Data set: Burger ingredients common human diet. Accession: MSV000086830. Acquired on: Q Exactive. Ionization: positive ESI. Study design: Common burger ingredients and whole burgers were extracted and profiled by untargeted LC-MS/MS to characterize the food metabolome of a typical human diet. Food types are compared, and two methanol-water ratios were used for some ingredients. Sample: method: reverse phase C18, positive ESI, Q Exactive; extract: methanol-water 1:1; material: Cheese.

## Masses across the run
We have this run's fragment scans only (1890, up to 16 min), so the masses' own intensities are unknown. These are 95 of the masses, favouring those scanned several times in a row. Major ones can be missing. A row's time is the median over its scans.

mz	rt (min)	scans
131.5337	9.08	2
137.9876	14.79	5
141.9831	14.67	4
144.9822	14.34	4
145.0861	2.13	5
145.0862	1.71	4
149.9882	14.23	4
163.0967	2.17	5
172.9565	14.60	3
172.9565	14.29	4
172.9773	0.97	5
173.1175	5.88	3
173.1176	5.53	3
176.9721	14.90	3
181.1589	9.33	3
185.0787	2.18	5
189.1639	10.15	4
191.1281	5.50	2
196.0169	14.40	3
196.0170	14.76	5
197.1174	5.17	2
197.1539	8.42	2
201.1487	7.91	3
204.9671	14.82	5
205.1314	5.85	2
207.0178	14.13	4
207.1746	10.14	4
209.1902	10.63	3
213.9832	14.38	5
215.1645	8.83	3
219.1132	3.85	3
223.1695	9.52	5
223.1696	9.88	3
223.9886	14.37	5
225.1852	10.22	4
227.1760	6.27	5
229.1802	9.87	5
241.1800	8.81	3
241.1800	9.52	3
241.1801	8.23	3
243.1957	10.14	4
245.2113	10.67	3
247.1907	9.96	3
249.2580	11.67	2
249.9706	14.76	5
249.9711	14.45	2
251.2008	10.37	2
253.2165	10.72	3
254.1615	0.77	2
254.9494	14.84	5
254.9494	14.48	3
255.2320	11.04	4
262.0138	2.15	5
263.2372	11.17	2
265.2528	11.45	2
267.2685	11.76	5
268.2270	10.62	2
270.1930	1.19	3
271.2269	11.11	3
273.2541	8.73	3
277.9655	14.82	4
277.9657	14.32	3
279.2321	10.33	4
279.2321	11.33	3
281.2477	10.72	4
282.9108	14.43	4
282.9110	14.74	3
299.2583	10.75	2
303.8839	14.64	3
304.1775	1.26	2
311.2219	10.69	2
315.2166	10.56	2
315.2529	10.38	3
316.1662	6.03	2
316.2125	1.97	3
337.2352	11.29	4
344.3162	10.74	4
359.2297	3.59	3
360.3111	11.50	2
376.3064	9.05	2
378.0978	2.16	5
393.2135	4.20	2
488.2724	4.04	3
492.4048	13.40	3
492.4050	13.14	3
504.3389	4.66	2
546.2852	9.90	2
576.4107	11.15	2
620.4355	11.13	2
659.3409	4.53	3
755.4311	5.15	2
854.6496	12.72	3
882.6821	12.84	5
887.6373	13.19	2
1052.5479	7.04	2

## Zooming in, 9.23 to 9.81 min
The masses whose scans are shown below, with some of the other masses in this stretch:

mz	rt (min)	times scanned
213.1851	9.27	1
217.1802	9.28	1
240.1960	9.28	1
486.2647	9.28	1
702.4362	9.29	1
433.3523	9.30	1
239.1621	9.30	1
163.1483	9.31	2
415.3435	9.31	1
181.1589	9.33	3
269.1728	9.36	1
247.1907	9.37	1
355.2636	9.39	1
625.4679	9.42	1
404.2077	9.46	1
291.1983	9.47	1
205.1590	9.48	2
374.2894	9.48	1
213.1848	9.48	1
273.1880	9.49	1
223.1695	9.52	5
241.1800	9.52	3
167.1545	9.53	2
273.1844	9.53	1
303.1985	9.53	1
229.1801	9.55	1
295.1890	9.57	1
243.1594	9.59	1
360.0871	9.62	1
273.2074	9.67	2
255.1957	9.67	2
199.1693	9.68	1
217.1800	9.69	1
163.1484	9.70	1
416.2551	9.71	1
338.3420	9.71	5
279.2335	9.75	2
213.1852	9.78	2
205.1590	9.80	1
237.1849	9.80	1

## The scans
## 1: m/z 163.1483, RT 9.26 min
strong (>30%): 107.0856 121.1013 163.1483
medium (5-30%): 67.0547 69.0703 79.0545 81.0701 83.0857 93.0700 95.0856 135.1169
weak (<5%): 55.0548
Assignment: Composition C12H19+; not identified further.
Assigned peaks: 163.1483 precursor; 135.1169 C10H15+ (C2H4 lost); 121.1013 C9H13+ (C3H6 lost); 107.0856 C8H11+ (C4H8 lost); 95.0856 C7H11+ (C5H8 lost); 93.0700 C7H9+ (C5H10 lost); 83.0857 C6H11+ (C6H8 lost); 81.0701 C6H9+ (C6H10 lost); 79.0545 C6H7+ (C6H12 lost); 69.0703 C5H9+ (C7H10 lost); 67.0547 C5H7+ (C7H12 lost); 55.0548 C4H7+

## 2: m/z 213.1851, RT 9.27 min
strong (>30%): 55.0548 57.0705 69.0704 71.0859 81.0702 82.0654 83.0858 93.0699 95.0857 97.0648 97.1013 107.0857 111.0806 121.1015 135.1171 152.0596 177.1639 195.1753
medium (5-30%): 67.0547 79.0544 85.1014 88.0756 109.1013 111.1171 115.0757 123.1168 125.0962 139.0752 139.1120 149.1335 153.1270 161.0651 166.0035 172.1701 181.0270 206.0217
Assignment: Composition C13H25O2+; not identified further.
Assigned peaks: 195.1753 C13H23O+ (H2O lost); 177.1639 C13H21+ (2 H2O lost); 153.1270 C10H17O+ (C3H8O lost); 149.1335 C11H17+; 139.1120 C9H15O+ (C4H10O lost); 135.1171 C10H15+; 125.0962 C8H13O+ (C5H12O lost); 123.1168 C9H15+ (C4H10O2 lost); 115.0757 C6H11O2+ (C7H14 lost); 111.1171 C8H15+; 111.0806 C7H11O+; 109.1013 C8H13+; 107.0857 C8H11+; 97.1013 C7H13+; 97.0648 C6H9O+; 95.0857 C7H11+; 93.0699 C7H9+; 85.1014 C6H13+; 83.0858 C6H11+; 81.0702 C6H9+; 79.0544 C6H7+; 71.0859 C5H11+; 69.0704 C5H9+; 67.0547 C5H7+; 57.0705 C4H9+; 55.0548 C4H7+
Candidates, with the chance of each: 13-Hydroxytridecanoic acid, O=C(O)CCCCCCCCCCCCO as [M+H-H2O]+ (4%); delta-Tridecalactone, CCCCCCCCC1CCCC(=O)O1 as [M+H]+ (4%); 8-hydroxytridecanoic acid, CCCCCC(O)CCCCCCC(=O)O as [M+H-H2O]+ (3%); something else (89%)

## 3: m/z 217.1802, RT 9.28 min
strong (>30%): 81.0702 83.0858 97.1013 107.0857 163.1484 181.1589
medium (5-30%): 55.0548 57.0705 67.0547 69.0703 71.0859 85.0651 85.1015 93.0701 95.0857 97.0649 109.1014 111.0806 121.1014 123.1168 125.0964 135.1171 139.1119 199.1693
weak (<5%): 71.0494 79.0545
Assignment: C12H25O3+; most likely C12H24O3 as [M+H]+. No structure assigned. Likely class: Fatty Acyls.
Assigned peaks: 199.1693 C12H23O2+ (H2O lost); 181.1589 C12H21O+ (2 H2O lost); 163.1484 C12H19+ (3 H2O lost); 139.1119 C9H15O+; 135.1171 C10H15+; 123.1168 C9H15+; 121.1014 C9H13+; 111.0806 C7H11O+; 109.1014 C8H13+; 107.0857 C8H11+; 97.1013 C7H13+; 97.0649 C6H9O+; 95.0857 C7H11+; 93.0701 C7H9+; 85.1015 C6H13+; 85.0651 C5H9O+; 83.0858 C6H11+; 81.0702 C6H9+; 79.0545 C6H7+; 71.0859 C5H11+; 71.0494 C4H7O+; 69.0703 C5H9+; 67.0547 C5H7+; 57.0705 C4H9+; 55.0548 C4H7+

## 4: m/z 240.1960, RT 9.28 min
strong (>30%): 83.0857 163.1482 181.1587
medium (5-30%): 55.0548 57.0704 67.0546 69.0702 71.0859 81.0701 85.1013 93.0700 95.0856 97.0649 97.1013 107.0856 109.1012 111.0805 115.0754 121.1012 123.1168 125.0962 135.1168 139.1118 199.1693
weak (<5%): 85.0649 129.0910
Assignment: Ion formula probably C14H26NO2+.
Assigned peaks: 199.1693 C12H23O2+ (C2H3N lost); 181.1587 C12H21O+ (C2H5NO lost); 163.1482 C12H19+ (C2H7NO2 lost); 139.1118 C9H15O+; 135.1168 C10H15+; 129.0910 C7H13O2+; 125.0962 C8H13O+; 123.1168 C9H15+; 121.1012 C9H13+; 115.0754 C6H11O2+; 111.0805 C7H11O+; 109.1012 C8H13+; 107.0856 C8H11+; 97.1013 C7H13+; 97.0649 C6H9O+; 95.0856 C7H11+; 93.0700 C7H9+; 85.1013 C6H13+; 85.0649 C5H9O+; 83.0857 C6H11+; 81.0701 C6H9+; 71.0859 C5H11+; 69.0702 C5H9+; 67.0546 C5H7+; 57.0704 C4H9+; 55.0548 C4H7+

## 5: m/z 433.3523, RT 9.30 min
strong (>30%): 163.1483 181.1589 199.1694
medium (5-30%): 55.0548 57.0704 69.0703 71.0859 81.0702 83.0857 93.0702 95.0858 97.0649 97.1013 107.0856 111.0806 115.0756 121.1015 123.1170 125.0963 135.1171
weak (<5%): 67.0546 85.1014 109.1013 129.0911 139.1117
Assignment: Appears at about the same time as scan 3, and the two masses fit one molecule, C12H24O3, as [M+H]+ there and [2M+H]+ here. That would make the ion C24H49O6+.
Assigned peaks: 199.1694 C12H23O2+; 181.1589 C12H21O+; 163.1483 C12H19+; 139.1117 C9H15O+; 135.1171 C10H15+; 129.0911 C7H13O2+; 125.0963 C8H13O+; 123.1170 C9H15+; 121.1015 C9H13+; 115.0756 C6H11O2+; 111.0806 C7H11O+; 109.1013 C8H13+; 107.0856 C8H11+; 97.1013 C7H13+; 97.0649 C6H9O+; 95.0858 C7H11+; 93.0702 C7H9+; 85.1014 C6H13+; 83.0857 C6H11+; 81.0702 C6H9+; 71.0859 C5H11+; 69.0703 C5H9+; 67.0546 C5H7+; 57.0704 C4H9+; 55.0548 C4H7+

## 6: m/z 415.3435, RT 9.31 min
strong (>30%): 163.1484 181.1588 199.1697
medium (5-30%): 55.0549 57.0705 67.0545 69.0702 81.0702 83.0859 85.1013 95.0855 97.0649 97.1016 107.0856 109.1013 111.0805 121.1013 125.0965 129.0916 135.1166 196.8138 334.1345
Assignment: C24H47O5+; most likely C24H46O5 as [M+H]+. No structure assigned. Likely class: Fatty Acyls.
Assigned peaks: 199.1697 C12H23O2+; 181.1588 C12H21O+; 163.1484 C12H19+; 135.1166 C10H15+; 129.0916 C7H13O2+; 125.0965 C8H13O+; 121.1013 C9H13+; 111.0805 C7H11O+; 109.1013 C8H13+; 107.0856 C8H11+; 97.1016 C7H13+; 97.0649 C6H9O+; 95.0855 C7H11+; 85.1013 C6H13+; 83.0859 C6H11+; 81.0702 C6H9+; 69.0702 C5H9+; 67.0545 C5H7+; 57.0705 C4H9+; 55.0549 C4H7+
Candidates for C24H46O5 [M+H]+, with the chance of each: 3-(12-hydroxydodecanoyloxy)dodecanoic acid, CCCCCCCCCC(CC(=O)O)OC(=O)CCCCCCCCCCCO (18%); 12-(12-hydroxydodecanoyloxy)dodecanoic acid, O=C(O)CCCCCCCCCCCOC(=O)CCCCCCCCCCCO (3%); something else (79%)

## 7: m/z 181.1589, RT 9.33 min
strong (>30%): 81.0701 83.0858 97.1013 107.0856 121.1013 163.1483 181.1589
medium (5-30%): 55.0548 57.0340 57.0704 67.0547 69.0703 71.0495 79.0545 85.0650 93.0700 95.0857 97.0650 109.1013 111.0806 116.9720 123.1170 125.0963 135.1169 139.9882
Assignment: Comes out with scan 3, and the two masses fit one molecule, C12H24O3, as [M+H]+ there and [M+H-2H2O]+ here. The ion is then C12H21O+.
Assigned peaks: 181.1589 precursor; 163.1483 C12H19+ (H2O lost); 135.1169 C10H15+ (C2H6O lost); 125.0963 C8H13O+ (C4H8 lost); 123.1170 C9H15+ (C3H6O lost); 121.1013 C9H13+ (C3H8O lost); 111.0806 C7H11O+ (C5H10 lost); 109.1013 C8H13+ (C4H8O lost); 107.0856 C8H11+ (C4H10O lost); 97.1013 C7H13+ (C5H8O lost); 97.0650 C6H9O+ (C6H12 lost); 95.0857 C7H11+ (C5H10O lost); 93.0700 C7H9+ (C5H12O lost); 85.0650 C5H9O+ (C7H12 lost); 83.0858 C6H11+ (C6H10O lost); 81.0701 C6H9+; 79.0545 C6H7+; 71.0495 C4H7O+; 69.0703 C5H9+; 67.0547 C5H7+; 57.0704 C4H9+; 57.0340 C3H5O+; 55.0548 C4H7+

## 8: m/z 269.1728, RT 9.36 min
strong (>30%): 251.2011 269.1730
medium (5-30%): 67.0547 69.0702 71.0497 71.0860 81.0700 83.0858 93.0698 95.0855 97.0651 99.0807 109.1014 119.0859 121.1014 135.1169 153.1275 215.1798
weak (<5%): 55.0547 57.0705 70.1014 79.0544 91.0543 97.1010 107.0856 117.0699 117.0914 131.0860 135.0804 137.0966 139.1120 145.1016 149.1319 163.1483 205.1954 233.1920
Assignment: C13H26NaO4+; most likely C13H26O4 as [M+Na]+. No structure assigned. Another ion of the same compound would help confirm this.
Assigned peaks: 269.1730 precursor; 163.1483 C12H19+; 153.1275 C10H17O+; 149.1319 C11H17+; 145.1016 C11H13+; 139.1120 C9H15O+; 137.0966 C9H13O+; 135.1169 C10H15+; 135.0804 C9H11O+; 131.0860 C10H11+; 121.1014 C9H13+; 119.0859 C9H11+; 117.0914 C6H13O2+; 117.0699 C9H9+; 109.1014 C8H13+; 107.0856 C8H11+; 99.0807 C6H11O+; 97.1010 C7H13+; 97.0651 C6H9O+; 95.0855 C7H11+; 93.0698 C7H9+; 91.0543 C7H7+; 83.0858 C6H11+; 81.0700 C6H9+; 79.0544 C6H7+; 71.0860 C5H11+; 71.0497 C4H7O+; 69.0702 C5H9+; 67.0547 C5H7+; 57.0705 C4H9+; 55.0547 C4H7+

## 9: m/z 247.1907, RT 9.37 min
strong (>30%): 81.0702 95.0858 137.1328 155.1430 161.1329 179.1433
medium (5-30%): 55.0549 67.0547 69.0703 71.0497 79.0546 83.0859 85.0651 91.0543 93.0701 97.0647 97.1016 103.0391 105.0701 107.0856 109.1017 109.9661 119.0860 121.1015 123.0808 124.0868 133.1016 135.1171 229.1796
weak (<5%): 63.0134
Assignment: Elutes with scan 8, and together they fit one molecule, C13H26O4, as [M+Na]+ there and [M+H]+ here. So this ion is probably C13H27O4+.
Assigned peaks: 229.1796 C13H25O3+ (H2O lost); 179.1433 C12H19O+; 161.1329 C12H17+; 155.1430 C10H19O+ (C3H8O3 lost); 137.1328 C10H17+; 135.1171 C10H15+; 133.1016 C10H13+; 123.0808 C8H11O+; 121.1015 C9H13+; 119.0860 C9H11+; 109.1017 C8H13+; 107.0856 C8H11+; 105.0701 C8H9+; 103.0391 C4H7O3+; 97.1016 C7H13+; 97.0647 C6H9O+; 95.0858 C7H11+; 93.0701 C7H9+; 91.0543 C7H7+; 85.0651 C5H9O+; 83.0859 C6H11+; 81.0702 C6H9+; 79.0546 C6H7+; 71.0497 C4H7O+; 69.0703 C5H9+; 67.0547 C5H7+; 55.0549 C4H7+

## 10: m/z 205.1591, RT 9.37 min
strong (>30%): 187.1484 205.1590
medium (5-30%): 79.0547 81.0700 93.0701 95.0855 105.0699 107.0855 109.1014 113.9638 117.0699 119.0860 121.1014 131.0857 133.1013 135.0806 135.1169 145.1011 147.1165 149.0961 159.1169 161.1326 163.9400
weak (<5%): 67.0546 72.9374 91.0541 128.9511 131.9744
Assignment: Composition C14H21O+; not identified further.
Assigned peaks: 205.1590 precursor; 187.1484 C14H19+ (H2O lost); 161.1326 C12H17+ (C2H4O lost); 159.1169 C12H15+ (C2H6O lost); 149.0961 C10H13O+ (C4H8 lost); 147.1165 C11H15+ (C3H6O lost); 145.1011 C11H13+ (C3H8O lost); 135.1169 C10H15+ (C4H6O lost); 135.0806 C9H11O+ (C5H10 lost); 133.1013 C10H13+ (C4H8O lost); 131.0857 C10H11+ (C4H10O lost); 121.1014 C9H13+ (C5H8O lost); 119.0860 C9H11+ (C5H10O lost); 117.0699 C9H9+ (C5H12O lost); 109.1014 C8H13+ (C6H8O lost); 107.0855 C8H11+ (C6H10O lost); 105.0699 C8H9+; 95.0855 C7H11+; 93.0701 C7H9+; 91.0541 C7H7+; 81.0700 C6H9+; 79.0547 C6H7+; 67.0546 C5H7+

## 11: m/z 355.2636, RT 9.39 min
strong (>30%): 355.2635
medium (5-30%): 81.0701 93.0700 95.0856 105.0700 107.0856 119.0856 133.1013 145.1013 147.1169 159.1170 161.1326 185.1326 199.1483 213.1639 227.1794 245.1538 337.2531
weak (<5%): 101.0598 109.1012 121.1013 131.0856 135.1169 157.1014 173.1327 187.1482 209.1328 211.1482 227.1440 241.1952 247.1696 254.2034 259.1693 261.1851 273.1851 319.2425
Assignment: Composition C24H35O2+; not identified further. Likely class: Steroids and steroid derivatives.
Assigned peaks: 355.2635 precursor; 337.2531 C24H33O+ (H2O lost); 319.2425 C24H31+ (2 H2O lost); 273.1851 C18H25O2+ (C6H10 lost); 261.1851 C17H25O2+ (C7H10 lost); 259.1693 C17H23O2+ (C7H12 lost); 254.2034 C19H26+•; 247.1696 C16H23O2+; 245.1538 C16H21O2+; 241.1952 C18H25+; 227.1794 C17H23+; 227.1440 C16H19O+; 213.1639 C16H21+; 211.1482 C16H19+; 209.1328 C16H17+; 199.1483 C15H19+; 187.1482 C14H19+; 185.1326 C14H17+; 173.1327 C13H17+; 161.1326 C12H17+; 159.1170 C12H15+; 157.1014 C12H13+; 147.1169 C11H15+; 145.1013 C11H13+; 135.1169 C10H15+; 133.1013 C10H13+; 131.0856 C10H11+; 121.1013 C9H13+; 119.0856 C9H11+; 109.1012 C8H13+; 107.0856 C8H11+; 105.0700 C8H9+; 101.0598 C5H9O2+; 95.0856 C7H11+; 93.0700 C7H9+; 81.0701 C6H9+

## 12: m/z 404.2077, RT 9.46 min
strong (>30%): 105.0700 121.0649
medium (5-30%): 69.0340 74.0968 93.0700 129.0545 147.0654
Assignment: C22H30NO6+; most likely C22H26O6 as [M+NH4]+. No structure assigned.
Assigned peaks: 147.0654 C6H11O4+; 129.0545 C6H9O3+; 121.0649 C8H9O+; 105.0700 C8H9+; 93.0700 C7H9+; 69.0340 C4H5O+
Candidates for C22H26O6 [M+NH4]+, with the chance of each: Cc1ccc(C2OC3COC(c4ccc(C)cc4)OC3C(C(O)CO)O2)cc1 (47%); Cc1ccc(C2OCC(C(O)C(O)C3COC(c4ccc(C)cc4)O3)O2)cc1 (9%); Cc1ccccc1C1OC2COC(c3ccccc3C)OC2C(C(O)CO)O1 (4%); Cc1ccc(C2OCC(C3OC(c4ccc(C)cc4)OC3C(O)CO)O2)cc1 (3%); something else (37%)

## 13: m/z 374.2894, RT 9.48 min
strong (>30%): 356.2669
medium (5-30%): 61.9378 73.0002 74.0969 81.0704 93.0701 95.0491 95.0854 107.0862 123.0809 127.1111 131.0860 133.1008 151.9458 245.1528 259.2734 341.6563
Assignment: By mass alone: 133.1008 C10H13+, 131.0860 C10H11+, 123.0809 C8H11O+, 107.0862 C8H11+, 95.0854 C7H11+, 95.0491 C6H7O+, 93.0701 C7H9+, 81.0704 C6H9+, 74.0969 C4H12N+.

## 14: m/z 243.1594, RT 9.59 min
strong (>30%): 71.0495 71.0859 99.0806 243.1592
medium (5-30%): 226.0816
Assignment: Composition C13H23O4+; not identified further.
Assigned peaks: 243.1592 precursor; 99.0806 C6H11O+; 71.0859 C5H11+; 71.0495 C4H7O+
Candidates for C13H24O5 [M+H-H2O]+, with the chance of each: (3-butanoyloxy-2-hydroxypropyl) hexanoate, CCCCCC(=O)OCC(O)COC(=O)CCC (13%); (1-butanoyloxy-3-hydroxypropan-2-yl) hexanoate, CCCCCC(=O)OC(CO)COC(=O)CCC (in silico) (4%); something else (83%)

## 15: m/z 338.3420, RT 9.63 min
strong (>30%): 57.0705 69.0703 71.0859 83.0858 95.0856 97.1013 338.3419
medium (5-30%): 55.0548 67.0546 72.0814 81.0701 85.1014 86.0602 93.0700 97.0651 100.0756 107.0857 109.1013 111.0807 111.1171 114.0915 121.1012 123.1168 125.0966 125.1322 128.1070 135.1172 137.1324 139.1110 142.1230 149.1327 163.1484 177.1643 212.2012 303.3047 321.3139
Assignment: Lipid FA 22:1 amide (C22H43NO, [M+H]+), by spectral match. Belongs to fatty acid amide.
Assigned peaks: 338.3419 precursor; 303.3047 C22H39+ (H2O + NH3 lost); 212.2012 C13H26NO+; 177.1643 C13H21+; 163.1484 C12H19+; 149.1327 C11H17+; 142.1230 C8H16NO+; 139.1110 C9H15O+; 137.1324 C10H17+; 135.1172 C10H15+; 128.1070 C7H14NO+; 125.1322 C9H17+; 125.0966 C8H13O+; 123.1168 C9H15+; 121.1012 C9H13+; 114.0915 C6H12NO+; 111.1171 C8H15+; 111.0807 C7H11O+; 109.1013 C8H13+; 107.0857 C8H11+; 100.0756 C5H10NO+; 97.1013 C7H13+; 97.0651 C6H9O+; 95.0856 C7H11+; 93.0700 C7H9+; 86.0602 C4H8NO+; 85.1014 C6H13+; 83.0858 C6H11+; 81.0701 C6H9+; 71.0859 C5H11+; 69.0703 C5H9+; 67.0546 C5H7+; 57.0705 C4H9+; 55.0548 C4H7+

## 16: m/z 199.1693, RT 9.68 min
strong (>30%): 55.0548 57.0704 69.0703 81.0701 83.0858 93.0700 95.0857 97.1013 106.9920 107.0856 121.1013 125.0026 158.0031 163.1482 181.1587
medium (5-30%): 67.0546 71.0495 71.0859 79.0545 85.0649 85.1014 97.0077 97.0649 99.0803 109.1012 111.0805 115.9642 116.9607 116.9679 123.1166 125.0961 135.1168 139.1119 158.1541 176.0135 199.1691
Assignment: Composition C12H23O2+; not identified further.
Assigned peaks: 199.1691 precursor; 181.1587 C12H21O+ (H2O lost); 163.1482 C12H19+ (2 H2O lost); 139.1119 C9H15O+ (C3H8O lost); 135.1168 C10H15+; 125.0961 C8H13O+ (C4H10O lost); 123.1166 C9H15+ (C3H8O2 lost); 121.1013 C9H13+; 111.0805 C7H11O+ (C5H12O lost); 109.1012 C8H13+ (C4H10O2 lost); 107.0856 C8H11+; 99.0803 C6H11O+; 97.1013 C7H13+; 97.0649 C6H9O+; 95.0857 C7H11+; 93.0700 C7H9+; 85.1014 C6H13+; 85.0649 C5H9O+; 83.0858 C6H11+; 81.0701 C6H9+; 79.0545 C6H7+; 71.0859 C5H11+; 71.0495 C4H7O+; 69.0703 C5H9+; 67.0546 C5H7+; 57.0704 C4H9+; 55.0548 C4H7+

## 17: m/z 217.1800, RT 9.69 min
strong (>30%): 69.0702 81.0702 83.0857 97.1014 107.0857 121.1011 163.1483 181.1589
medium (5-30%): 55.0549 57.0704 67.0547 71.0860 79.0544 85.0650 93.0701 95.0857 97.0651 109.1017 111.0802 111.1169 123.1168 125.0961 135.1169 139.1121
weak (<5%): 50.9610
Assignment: C12H25O3+; most likely C12H24O3 as [M+H]+. No structure assigned. Likely class: Fatty Acyls.
Assigned peaks: 181.1589 C12H21O+ (2 H2O lost); 163.1483 C12H19+ (3 H2O lost); 139.1121 C9H15O+; 135.1169 C10H15+; 123.1168 C9H15+; 121.1011 C9H13+; 111.1169 C8H15+; 111.0802 C7H11O+; 109.1017 C8H13+; 107.0857 C8H11+; 97.1014 C7H13+; 97.0651 C6H9O+; 95.0857 C7H11+; 93.0701 C7H9+; 85.0650 C5H9O+; 83.0857 C6H11+; 81.0702 C6H9+; 79.0544 C6H7+; 71.0860 C5H11+; 69.0702 C5H9+; 67.0547 C5H7+; 57.0704 C4H9+; 55.0549 C4H7+

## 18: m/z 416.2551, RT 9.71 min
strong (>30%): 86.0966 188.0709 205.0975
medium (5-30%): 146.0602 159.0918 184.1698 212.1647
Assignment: C23H34N3O4+; most likely C23H33N3O4 as [M+H]+. No structure assigned. Likely class: Carboxylic acids and derivatives.
Assigned peaks: 212.1647 C12H22NO2+; 205.0975 C11H13N2O2+; 188.0709 C11H10NO2+; 184.1698 C11H22NO+; 159.0918 C10H11N2+; 146.0602 C9H8NO+; 86.0966 C5H12N+

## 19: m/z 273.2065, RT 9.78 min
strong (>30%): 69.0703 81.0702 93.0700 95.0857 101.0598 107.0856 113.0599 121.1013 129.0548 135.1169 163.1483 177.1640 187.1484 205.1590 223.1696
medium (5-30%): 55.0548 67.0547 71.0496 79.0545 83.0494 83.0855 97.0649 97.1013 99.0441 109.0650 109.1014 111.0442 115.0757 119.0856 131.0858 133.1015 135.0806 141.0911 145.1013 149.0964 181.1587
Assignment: Composition C15H29O4+; not identified further. Another ion of the same compound would help confirm this.
Assigned peaks: 223.1696 C14H23O2+; 205.1590 C14H21O+; 187.1484 C14H19+; 181.1587 C12H21O+ (C3H8O3 lost); 177.1640 C13H21+; 163.1483 C12H19+; 149.0964 C10H13O+; 145.1013 C11H13+; 141.0911 C8H13O2+; 135.1169 C10H15+; 135.0806 C9H11O+; 133.1015 C10H13+; 131.0858 C10H11+; 129.0548 C6H9O3+; 121.1013 C9H13+; 119.0856 C9H11+; 115.0757 C6H11O2+; 113.0599 C6H9O2+; 111.0442 C6H7O2+; 109.1014 C8H13+; 109.0650 C7H9O+; 107.0856 C8H11+; 101.0598 C5H9O2+; 99.0441 C5H7O2+; 97.1013 C7H13+; 97.0649 C6H9O+; 95.0857 C7H11+; 93.0700 C7H9+; 83.0855 C6H11+; 83.0494 C5H7O+; 81.0702 C6H9+; 79.0545 C6H7+; 71.0496 C4H7O+; 69.0703 C5H9+; 67.0547 C5H7+; 55.0548 C4H7+

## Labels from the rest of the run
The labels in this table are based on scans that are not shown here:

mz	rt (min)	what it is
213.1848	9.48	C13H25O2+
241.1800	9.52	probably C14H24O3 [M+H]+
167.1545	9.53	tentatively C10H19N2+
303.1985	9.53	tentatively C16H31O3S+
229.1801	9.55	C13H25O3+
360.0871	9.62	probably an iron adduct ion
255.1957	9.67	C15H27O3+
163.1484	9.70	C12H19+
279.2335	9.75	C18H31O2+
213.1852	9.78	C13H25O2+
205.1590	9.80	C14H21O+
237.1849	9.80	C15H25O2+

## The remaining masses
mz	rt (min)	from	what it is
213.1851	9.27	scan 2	C13H25O2+
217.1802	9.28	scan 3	probably C12H24O3 [M+H]+
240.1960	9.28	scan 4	tentatively C14H26NO2+
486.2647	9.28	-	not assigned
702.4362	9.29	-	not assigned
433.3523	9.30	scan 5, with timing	probably [2M+H]+ of the molecule that gives 217.1802 (C12H24O3)
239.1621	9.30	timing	probably [M+Na]+ of the molecule that gives 217.1802 (C12H24O3)
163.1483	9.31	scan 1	C12H19+
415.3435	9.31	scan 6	probably C24H46O5 [M+H]+
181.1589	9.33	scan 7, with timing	probably [M+H-2H2O]+ of the molecule that gives 217.1802 (C12H24O3)
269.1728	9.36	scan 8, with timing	probably [M+Na]+ of the molecule that gives 247.1907 (C13H26O4)
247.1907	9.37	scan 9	probably C13H26O4 [M+H]+
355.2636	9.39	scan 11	C24H35O2+
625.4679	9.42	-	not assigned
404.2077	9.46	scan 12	probably C22H26O6 [M+NH4]+
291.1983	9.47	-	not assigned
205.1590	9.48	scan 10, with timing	probably [M+H-2H2O]+ of the molecule that gives 241.1800 (C14H24O3)
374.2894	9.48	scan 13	not assigned
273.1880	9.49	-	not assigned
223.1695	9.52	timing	probably [M+H-H2O]+ of the molecule that gives 241.1800 (C14H24O3)
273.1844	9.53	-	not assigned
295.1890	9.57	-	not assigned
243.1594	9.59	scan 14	C13H23O4+
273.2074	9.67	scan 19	probably C15H29O4+
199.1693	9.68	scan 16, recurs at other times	C12H23O2+ (perhaps background, or a peak's tail)
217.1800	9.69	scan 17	probably C12H24O3 [M+H]+
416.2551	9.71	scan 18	probably C23H33N3O4 [M+H]+
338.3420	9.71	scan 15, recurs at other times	putatively FA 22:1 amide, C22H43NO [M+H]+, usually a lab contaminant (perhaps background, or a peak's tail)

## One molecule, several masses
- At 9.28 min, 4 masses probably come from one molecule, C12H24O3: 217.1802 [M+H]+, 239.1621 [M+Na]+, 181.1589 [M+H-2H2O]+ and 433.3523 [2M+H]+.
- At 9.37 min, 2 masses probably come from one molecule, C13H26O4: 247.1907 [M+H]+ and 269.1728 [M+Na]+.
- At 9.52 min, 3 masses probably come from one molecule, C14H24O3: 241.1800 [M+H]+, 223.1695 [M+H-H2O]+ and 205.1590 [M+H-2H2O]+.